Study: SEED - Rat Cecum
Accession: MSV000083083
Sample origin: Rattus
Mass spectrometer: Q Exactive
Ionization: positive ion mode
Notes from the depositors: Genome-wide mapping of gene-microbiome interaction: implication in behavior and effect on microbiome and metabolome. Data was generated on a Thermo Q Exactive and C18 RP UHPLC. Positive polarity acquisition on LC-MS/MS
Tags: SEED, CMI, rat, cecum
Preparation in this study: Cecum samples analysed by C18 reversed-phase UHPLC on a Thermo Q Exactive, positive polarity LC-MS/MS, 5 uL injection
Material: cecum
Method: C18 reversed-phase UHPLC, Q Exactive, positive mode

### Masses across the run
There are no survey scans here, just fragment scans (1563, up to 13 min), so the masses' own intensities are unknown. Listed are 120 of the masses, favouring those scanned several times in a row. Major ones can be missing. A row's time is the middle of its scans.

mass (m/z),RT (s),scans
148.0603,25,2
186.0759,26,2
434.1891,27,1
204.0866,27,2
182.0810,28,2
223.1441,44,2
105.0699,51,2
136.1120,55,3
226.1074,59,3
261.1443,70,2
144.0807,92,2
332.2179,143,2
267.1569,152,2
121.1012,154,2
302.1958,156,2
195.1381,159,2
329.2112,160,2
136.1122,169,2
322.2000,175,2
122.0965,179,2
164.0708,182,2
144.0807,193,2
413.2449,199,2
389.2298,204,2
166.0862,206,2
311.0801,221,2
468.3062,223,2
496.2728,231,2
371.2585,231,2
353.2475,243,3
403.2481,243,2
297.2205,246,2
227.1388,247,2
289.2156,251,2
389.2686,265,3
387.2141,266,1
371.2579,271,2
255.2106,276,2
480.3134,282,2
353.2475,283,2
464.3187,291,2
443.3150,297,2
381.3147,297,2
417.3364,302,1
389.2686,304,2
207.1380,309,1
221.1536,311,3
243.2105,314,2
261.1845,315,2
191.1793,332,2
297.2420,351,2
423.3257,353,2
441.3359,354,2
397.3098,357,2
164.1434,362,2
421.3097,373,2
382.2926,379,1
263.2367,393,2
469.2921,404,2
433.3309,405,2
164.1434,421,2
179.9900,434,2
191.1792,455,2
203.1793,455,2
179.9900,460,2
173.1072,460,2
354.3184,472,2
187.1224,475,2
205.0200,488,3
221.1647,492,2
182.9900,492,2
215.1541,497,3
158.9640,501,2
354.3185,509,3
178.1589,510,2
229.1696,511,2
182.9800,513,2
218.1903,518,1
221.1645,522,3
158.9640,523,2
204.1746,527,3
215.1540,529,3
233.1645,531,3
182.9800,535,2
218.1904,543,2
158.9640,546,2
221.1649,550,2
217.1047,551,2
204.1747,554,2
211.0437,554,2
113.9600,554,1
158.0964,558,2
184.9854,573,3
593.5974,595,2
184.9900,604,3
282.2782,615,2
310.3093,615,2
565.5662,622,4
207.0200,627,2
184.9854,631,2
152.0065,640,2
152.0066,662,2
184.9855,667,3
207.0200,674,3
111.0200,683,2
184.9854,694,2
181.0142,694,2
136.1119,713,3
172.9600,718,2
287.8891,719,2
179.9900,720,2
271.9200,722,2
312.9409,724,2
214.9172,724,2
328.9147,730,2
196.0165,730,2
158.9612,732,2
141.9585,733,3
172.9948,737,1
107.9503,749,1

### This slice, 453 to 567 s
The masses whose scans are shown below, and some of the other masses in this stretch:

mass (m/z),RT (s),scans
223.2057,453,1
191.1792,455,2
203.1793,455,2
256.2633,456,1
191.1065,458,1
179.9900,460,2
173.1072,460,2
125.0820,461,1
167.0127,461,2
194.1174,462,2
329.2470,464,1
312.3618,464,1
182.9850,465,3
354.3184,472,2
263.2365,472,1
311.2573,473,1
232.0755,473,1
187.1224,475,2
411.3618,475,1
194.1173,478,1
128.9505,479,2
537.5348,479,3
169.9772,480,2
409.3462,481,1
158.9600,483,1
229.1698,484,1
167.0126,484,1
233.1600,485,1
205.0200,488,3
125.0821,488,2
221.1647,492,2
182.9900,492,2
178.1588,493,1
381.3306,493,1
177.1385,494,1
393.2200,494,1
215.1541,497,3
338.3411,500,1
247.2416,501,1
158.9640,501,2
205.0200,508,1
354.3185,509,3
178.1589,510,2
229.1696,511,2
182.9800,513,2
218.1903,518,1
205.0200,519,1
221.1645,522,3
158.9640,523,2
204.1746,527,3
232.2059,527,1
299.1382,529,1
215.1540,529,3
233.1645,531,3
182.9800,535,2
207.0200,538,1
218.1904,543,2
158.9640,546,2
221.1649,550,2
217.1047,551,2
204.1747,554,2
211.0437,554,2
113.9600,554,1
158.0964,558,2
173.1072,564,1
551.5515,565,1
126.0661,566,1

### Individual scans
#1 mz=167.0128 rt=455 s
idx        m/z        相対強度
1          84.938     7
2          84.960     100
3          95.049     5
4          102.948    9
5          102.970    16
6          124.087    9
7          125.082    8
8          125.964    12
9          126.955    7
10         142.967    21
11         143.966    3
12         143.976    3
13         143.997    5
Reads as inorganic or metal-containing ion.

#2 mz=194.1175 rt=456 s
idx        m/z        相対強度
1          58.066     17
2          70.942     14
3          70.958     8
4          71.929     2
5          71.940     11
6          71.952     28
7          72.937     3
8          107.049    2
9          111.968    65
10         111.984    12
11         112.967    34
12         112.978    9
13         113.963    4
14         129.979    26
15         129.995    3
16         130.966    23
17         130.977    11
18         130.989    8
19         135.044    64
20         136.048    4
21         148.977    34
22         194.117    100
Ion C11H16NO2+, likely [M]+ of C11H16NO2; structure open. Some main peaks are unassigned, so the spectrum may be mixed.

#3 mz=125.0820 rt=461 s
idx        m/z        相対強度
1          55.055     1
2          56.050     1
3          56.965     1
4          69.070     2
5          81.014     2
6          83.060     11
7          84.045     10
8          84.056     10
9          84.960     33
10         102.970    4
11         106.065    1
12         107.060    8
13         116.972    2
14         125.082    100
Ion C5H9N4+, likely [M+H]+ of C5H8N4; structure open.

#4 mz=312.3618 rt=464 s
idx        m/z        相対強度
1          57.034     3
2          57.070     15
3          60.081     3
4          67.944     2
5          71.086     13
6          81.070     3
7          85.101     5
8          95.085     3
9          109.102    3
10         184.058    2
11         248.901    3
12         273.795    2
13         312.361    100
Tentative composition C21H46N+.
Peaks: 57.070 = C4H9+; 60.081 = C3H10N+; 71.086 = C5H11+; 85.101 = C6H13+; 312.361 = C21H46N+ precursor

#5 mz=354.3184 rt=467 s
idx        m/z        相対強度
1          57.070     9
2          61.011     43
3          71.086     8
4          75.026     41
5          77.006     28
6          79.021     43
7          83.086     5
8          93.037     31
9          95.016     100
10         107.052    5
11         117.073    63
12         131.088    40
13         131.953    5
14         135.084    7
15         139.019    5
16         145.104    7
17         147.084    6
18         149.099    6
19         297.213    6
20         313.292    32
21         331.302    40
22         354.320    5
Fragments with one fitting formula: 83.086 C6H11+, 71.086 C5H11+, 57.070 C4H9+.

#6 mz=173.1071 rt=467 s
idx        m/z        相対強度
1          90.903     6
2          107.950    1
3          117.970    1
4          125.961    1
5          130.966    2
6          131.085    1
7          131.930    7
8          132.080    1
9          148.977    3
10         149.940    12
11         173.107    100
Reads as inorganic or metal-containing ion. A better scan would help confirm this.

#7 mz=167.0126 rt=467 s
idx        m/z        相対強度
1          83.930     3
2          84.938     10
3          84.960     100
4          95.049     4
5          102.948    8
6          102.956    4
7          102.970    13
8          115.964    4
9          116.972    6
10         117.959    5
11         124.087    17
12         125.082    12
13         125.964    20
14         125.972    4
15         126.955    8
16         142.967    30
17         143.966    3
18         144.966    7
Reads as inorganic or metal-containing ion.

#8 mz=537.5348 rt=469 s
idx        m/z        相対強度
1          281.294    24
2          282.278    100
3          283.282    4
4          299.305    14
Tentatively N-[2-(hexadecanoylamino)ethyl]hexadecanamide, CCCCCCCCCCCCCCCC(=O)NCCNC(=O)CCCCCCCCCCCCCCC or a related isomer (C34H68N2O2, [M+H]+). Likely class: Fatty Acyls.
Peaks: 281.294 = C18H37N2+; 282.278 = C18H36NO+; 299.305 = C18H39N2O+

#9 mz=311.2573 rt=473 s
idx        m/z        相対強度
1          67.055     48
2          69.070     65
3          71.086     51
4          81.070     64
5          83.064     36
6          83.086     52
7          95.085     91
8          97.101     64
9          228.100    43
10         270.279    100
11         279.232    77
The ion is C19H35O3+.
Peaks: 67.055 = C5H7+; 69.070 = C5H9+; 71.086 = C5H11+; 81.070 = C6H9+; 83.086 = C6H11+; 95.085 = C7H11+; 97.101 = C7H13+; 279.232 = C18H31O2+ (loss of CH4O)

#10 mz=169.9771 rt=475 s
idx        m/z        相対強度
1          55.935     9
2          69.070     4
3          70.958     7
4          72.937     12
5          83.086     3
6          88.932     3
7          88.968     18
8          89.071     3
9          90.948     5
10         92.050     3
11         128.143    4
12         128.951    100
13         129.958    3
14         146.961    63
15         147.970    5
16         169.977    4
Reads as inorganic or metal-containing ion.

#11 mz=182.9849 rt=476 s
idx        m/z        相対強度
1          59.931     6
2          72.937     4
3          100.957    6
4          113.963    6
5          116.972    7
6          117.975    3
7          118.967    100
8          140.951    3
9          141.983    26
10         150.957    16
Reads as inorganic or metal-containing ion.

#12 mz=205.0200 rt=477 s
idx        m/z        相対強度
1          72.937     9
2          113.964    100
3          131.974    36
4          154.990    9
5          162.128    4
Reads as inorganic or metal-containing ion.

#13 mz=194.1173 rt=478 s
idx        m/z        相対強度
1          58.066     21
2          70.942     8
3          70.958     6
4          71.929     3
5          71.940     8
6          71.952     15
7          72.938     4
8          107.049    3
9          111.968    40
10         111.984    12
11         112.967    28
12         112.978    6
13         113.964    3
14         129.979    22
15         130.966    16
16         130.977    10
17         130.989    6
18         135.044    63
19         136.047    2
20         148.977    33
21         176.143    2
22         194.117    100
Ion C11H16NO2+, likely [M]+ of C11H16NO2; structure open.

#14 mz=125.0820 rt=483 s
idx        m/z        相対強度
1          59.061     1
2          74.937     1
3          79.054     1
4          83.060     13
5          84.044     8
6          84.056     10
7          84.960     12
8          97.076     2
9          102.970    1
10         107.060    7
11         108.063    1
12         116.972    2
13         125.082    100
Fragments with one fitting formula: 97.076 C5H9N2+, 84.056 C3H6N3+, 84.044 C4H6NO+, 83.060 C4H7N2+, 79.054 C6H7+.

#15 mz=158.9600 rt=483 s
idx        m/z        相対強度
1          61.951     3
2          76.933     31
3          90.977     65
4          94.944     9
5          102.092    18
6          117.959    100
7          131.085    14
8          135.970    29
Reads as inorganic or metal-containing ion.

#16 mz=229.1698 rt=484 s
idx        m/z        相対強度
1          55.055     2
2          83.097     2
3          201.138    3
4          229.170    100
Ion C15H21N2+, likely [M+H]+ of C15H20N2; structure open.
Peaks: 55.055 = C4H7+; 201.138 = C13H17N2+ (loss of C2H4); 229.170 = C15H21N2+ precursor
Possible structures for C15H20N2 [M+H]+ (probability): 0.07 2-cyclohexyl-1-ethylbenzimidazole, CCn1c(C2CCCCC2)nc2ccccc21; 0.04 CC1CCC(Nc2cccc3c2CCCC3)=N1; 0.89 none of these

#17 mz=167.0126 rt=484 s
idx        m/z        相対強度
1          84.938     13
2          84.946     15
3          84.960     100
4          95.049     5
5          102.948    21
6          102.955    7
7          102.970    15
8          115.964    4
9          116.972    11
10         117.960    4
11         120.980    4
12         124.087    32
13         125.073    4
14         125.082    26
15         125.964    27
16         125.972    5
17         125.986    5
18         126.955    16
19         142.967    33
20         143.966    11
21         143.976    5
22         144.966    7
Reads as inorganic or metal-containing ion.

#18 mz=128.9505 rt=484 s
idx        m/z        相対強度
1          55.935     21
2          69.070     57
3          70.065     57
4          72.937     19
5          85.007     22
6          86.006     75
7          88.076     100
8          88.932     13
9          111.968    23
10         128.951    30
Reads as inorganic or metal-containing ion. A better scan would help confirm this.

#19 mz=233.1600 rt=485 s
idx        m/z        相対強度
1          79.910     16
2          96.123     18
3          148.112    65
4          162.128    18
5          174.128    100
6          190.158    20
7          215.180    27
Unknown.

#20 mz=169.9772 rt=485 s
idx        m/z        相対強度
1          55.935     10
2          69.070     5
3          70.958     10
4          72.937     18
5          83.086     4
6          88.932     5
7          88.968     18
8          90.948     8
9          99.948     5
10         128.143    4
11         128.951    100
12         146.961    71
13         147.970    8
Reads as inorganic or metal-containing ion.

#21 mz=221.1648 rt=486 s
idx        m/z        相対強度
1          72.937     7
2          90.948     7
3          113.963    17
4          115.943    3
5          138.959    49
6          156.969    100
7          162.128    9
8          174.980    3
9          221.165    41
Reads as inorganic or metal-containing ion.

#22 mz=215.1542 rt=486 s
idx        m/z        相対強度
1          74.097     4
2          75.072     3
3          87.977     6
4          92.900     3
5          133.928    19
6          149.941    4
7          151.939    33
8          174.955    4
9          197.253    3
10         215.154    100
Reads as inorganic or metal-containing ion.

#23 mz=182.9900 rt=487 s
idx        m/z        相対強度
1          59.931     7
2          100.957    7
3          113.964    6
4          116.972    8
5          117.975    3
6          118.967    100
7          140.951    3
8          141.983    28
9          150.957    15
Reads as inorganic or metal-containing ion.

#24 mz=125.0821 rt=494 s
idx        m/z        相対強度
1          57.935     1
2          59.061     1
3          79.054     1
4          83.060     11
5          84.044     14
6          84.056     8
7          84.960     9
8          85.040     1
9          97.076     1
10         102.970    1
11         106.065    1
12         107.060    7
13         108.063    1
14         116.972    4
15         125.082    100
Tentative composition C5H9N4+.

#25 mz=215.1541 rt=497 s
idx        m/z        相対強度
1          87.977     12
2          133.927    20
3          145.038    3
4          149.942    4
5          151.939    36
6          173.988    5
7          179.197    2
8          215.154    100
Reads as inorganic or metal-containing ion.

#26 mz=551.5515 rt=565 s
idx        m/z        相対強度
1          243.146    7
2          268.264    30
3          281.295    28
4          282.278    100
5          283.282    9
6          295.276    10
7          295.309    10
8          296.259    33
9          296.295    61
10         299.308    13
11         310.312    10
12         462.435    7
Tentatively N-[2-(hexadecanoylamino)ethyl]heptadecanamide, CCCCCCCCCCCCCCCCC(=O)NCCNC(=O)CCCCCCCCCCCCCCC or a related isomer (C35H70N2O2, [M+H]+).
Peaks: 268.264 = C17H34NO+; 281.295 = C18H37N2+; 282.278 = C18H36NO+; 295.276 = C18H35N2O+; 296.259 = C18H34NO2+; 296.295 = C19H38NO+; 310.312 = C20H40NO+

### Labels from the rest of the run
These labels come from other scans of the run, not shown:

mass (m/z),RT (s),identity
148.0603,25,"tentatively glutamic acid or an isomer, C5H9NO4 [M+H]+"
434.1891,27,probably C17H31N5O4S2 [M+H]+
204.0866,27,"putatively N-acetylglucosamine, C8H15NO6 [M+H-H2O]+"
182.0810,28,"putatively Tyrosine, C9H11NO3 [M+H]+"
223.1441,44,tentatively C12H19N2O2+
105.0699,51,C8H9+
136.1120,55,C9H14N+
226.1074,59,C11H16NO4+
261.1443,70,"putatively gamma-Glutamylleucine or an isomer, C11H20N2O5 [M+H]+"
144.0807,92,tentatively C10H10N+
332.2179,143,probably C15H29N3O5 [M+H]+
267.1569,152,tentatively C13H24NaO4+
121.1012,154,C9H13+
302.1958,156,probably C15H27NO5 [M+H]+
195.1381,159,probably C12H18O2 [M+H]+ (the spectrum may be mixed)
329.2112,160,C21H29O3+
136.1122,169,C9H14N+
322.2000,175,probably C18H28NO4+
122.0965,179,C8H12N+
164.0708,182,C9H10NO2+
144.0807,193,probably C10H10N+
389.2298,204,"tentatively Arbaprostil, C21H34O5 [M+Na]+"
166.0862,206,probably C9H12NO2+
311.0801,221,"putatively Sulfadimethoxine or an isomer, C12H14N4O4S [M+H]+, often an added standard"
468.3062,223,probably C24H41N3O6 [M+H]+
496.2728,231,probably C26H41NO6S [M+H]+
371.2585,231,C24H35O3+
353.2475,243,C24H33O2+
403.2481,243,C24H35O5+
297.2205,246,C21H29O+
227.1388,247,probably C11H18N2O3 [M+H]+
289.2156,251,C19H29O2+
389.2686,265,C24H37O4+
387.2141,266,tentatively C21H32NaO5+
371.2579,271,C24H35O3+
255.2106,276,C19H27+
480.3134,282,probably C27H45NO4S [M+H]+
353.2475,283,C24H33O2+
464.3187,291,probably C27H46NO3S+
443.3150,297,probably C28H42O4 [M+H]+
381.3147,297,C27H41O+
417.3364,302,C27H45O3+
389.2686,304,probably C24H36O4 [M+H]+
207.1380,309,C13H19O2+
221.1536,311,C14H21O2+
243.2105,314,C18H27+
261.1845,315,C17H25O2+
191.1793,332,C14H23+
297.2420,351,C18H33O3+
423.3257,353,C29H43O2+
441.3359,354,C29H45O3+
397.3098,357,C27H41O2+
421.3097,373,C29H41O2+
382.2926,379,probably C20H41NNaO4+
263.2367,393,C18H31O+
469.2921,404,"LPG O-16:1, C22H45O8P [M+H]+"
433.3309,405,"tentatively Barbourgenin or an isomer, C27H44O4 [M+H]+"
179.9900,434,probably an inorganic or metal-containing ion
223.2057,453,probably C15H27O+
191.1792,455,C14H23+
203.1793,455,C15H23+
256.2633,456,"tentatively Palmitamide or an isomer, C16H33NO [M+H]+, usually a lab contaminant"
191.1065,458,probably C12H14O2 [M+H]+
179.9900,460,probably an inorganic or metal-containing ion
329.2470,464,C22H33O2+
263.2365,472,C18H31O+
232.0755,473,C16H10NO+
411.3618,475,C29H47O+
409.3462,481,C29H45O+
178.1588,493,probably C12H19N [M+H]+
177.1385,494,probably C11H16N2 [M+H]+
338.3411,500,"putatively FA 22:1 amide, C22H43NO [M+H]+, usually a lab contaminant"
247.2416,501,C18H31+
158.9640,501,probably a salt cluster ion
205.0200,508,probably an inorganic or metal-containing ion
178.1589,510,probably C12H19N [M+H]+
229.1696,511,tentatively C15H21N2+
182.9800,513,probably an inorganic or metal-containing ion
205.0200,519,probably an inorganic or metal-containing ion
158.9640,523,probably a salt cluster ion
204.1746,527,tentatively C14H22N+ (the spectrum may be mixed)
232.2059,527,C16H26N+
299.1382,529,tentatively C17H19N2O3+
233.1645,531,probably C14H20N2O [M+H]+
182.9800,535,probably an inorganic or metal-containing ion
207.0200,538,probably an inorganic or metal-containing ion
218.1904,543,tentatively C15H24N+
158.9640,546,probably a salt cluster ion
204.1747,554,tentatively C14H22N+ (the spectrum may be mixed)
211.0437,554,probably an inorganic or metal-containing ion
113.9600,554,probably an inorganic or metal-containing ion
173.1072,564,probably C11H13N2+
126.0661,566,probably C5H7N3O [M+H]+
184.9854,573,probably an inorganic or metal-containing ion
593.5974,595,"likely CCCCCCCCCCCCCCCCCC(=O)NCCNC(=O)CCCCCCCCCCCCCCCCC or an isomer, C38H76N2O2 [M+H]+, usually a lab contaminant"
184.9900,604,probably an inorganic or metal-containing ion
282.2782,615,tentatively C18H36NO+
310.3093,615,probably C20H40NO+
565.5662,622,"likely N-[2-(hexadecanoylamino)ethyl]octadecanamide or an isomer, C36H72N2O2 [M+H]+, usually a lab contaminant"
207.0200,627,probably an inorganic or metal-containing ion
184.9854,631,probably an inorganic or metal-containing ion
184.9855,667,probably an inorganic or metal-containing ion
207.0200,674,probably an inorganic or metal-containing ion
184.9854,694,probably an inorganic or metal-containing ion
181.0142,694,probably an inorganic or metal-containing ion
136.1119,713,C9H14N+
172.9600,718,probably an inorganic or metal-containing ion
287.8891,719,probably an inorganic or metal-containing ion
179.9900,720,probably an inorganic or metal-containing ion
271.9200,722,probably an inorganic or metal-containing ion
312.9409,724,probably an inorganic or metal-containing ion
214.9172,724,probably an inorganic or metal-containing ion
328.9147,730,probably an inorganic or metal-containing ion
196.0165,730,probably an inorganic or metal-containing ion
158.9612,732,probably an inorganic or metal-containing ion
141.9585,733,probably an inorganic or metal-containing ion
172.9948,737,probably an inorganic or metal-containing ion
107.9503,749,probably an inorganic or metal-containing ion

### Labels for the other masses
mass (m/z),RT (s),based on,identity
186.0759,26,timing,probably [M+H-2H2O]+ of the molecule that gives 204.0866 (putatively N-acetylglucosamine)
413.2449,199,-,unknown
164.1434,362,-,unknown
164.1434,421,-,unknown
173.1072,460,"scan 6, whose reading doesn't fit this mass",unknown
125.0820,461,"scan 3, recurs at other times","probably C5H8N4 [M+H]+ (perhaps background, or a peak's tail)"
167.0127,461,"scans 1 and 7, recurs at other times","probably an inorganic or metal-containing ion (perhaps background, or a peak's tail)"
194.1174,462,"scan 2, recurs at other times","probably C11H16NO2 [M]+ (the spectrum may be mixed) (perhaps background, or a peak's tail)"
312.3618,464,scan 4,tentatively C21H46N+
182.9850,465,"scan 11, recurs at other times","probably an inorganic or metal-containing ion (perhaps background, or a peak's tail)"
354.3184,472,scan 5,unknown
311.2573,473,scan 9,C19H35O3+
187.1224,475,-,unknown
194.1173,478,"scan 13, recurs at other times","probably C11H16NO2 [M]+ (perhaps background, or a peak's tail)"
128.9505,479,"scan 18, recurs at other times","probably an inorganic or metal-containing ion (perhaps background, or a peak's tail)"
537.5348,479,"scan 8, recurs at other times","tentatively N-[2-(hexadecanoylamino)ethyl]hexadecanamide or an isomer, C34H68N2O2 [M+H]+, usually a lab contaminant (perhaps background, or a peak's tail)"
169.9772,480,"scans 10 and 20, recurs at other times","probably an inorganic or metal-containing ion (perhaps background, or a peak's tail)"
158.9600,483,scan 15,probably an inorganic or metal-containing ion
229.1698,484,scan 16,probably C15H20N2 [M+H]+
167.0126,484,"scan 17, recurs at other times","probably an inorganic or metal-containing ion (perhaps background, or a peak's tail)"
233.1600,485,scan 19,unknown
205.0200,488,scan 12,probably an inorganic or metal-containing ion
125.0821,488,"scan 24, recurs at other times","tentatively C5H9N4+ (perhaps background, or a peak's tail)"
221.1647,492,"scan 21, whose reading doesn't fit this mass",unknown
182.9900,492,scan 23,probably an inorganic or metal-containing ion
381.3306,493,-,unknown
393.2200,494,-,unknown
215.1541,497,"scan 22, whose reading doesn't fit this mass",unknown
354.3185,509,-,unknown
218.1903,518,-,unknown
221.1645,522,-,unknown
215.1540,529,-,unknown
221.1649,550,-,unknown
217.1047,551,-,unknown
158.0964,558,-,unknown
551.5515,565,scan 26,"tentatively N-[2-(hexadecanoylamino)ethyl]heptadecanamide or an isomer, C35H70N2O2 [M+H]+, usually a lab contaminant"
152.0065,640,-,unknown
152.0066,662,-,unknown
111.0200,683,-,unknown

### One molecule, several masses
- At 27 s, 2 masses probably come from one molecule, putatively N-acetylglucosamine (C8H15NO6): 204.0866 [M+H-H2O]+ and 186.0759 [M+H-2H2O]+.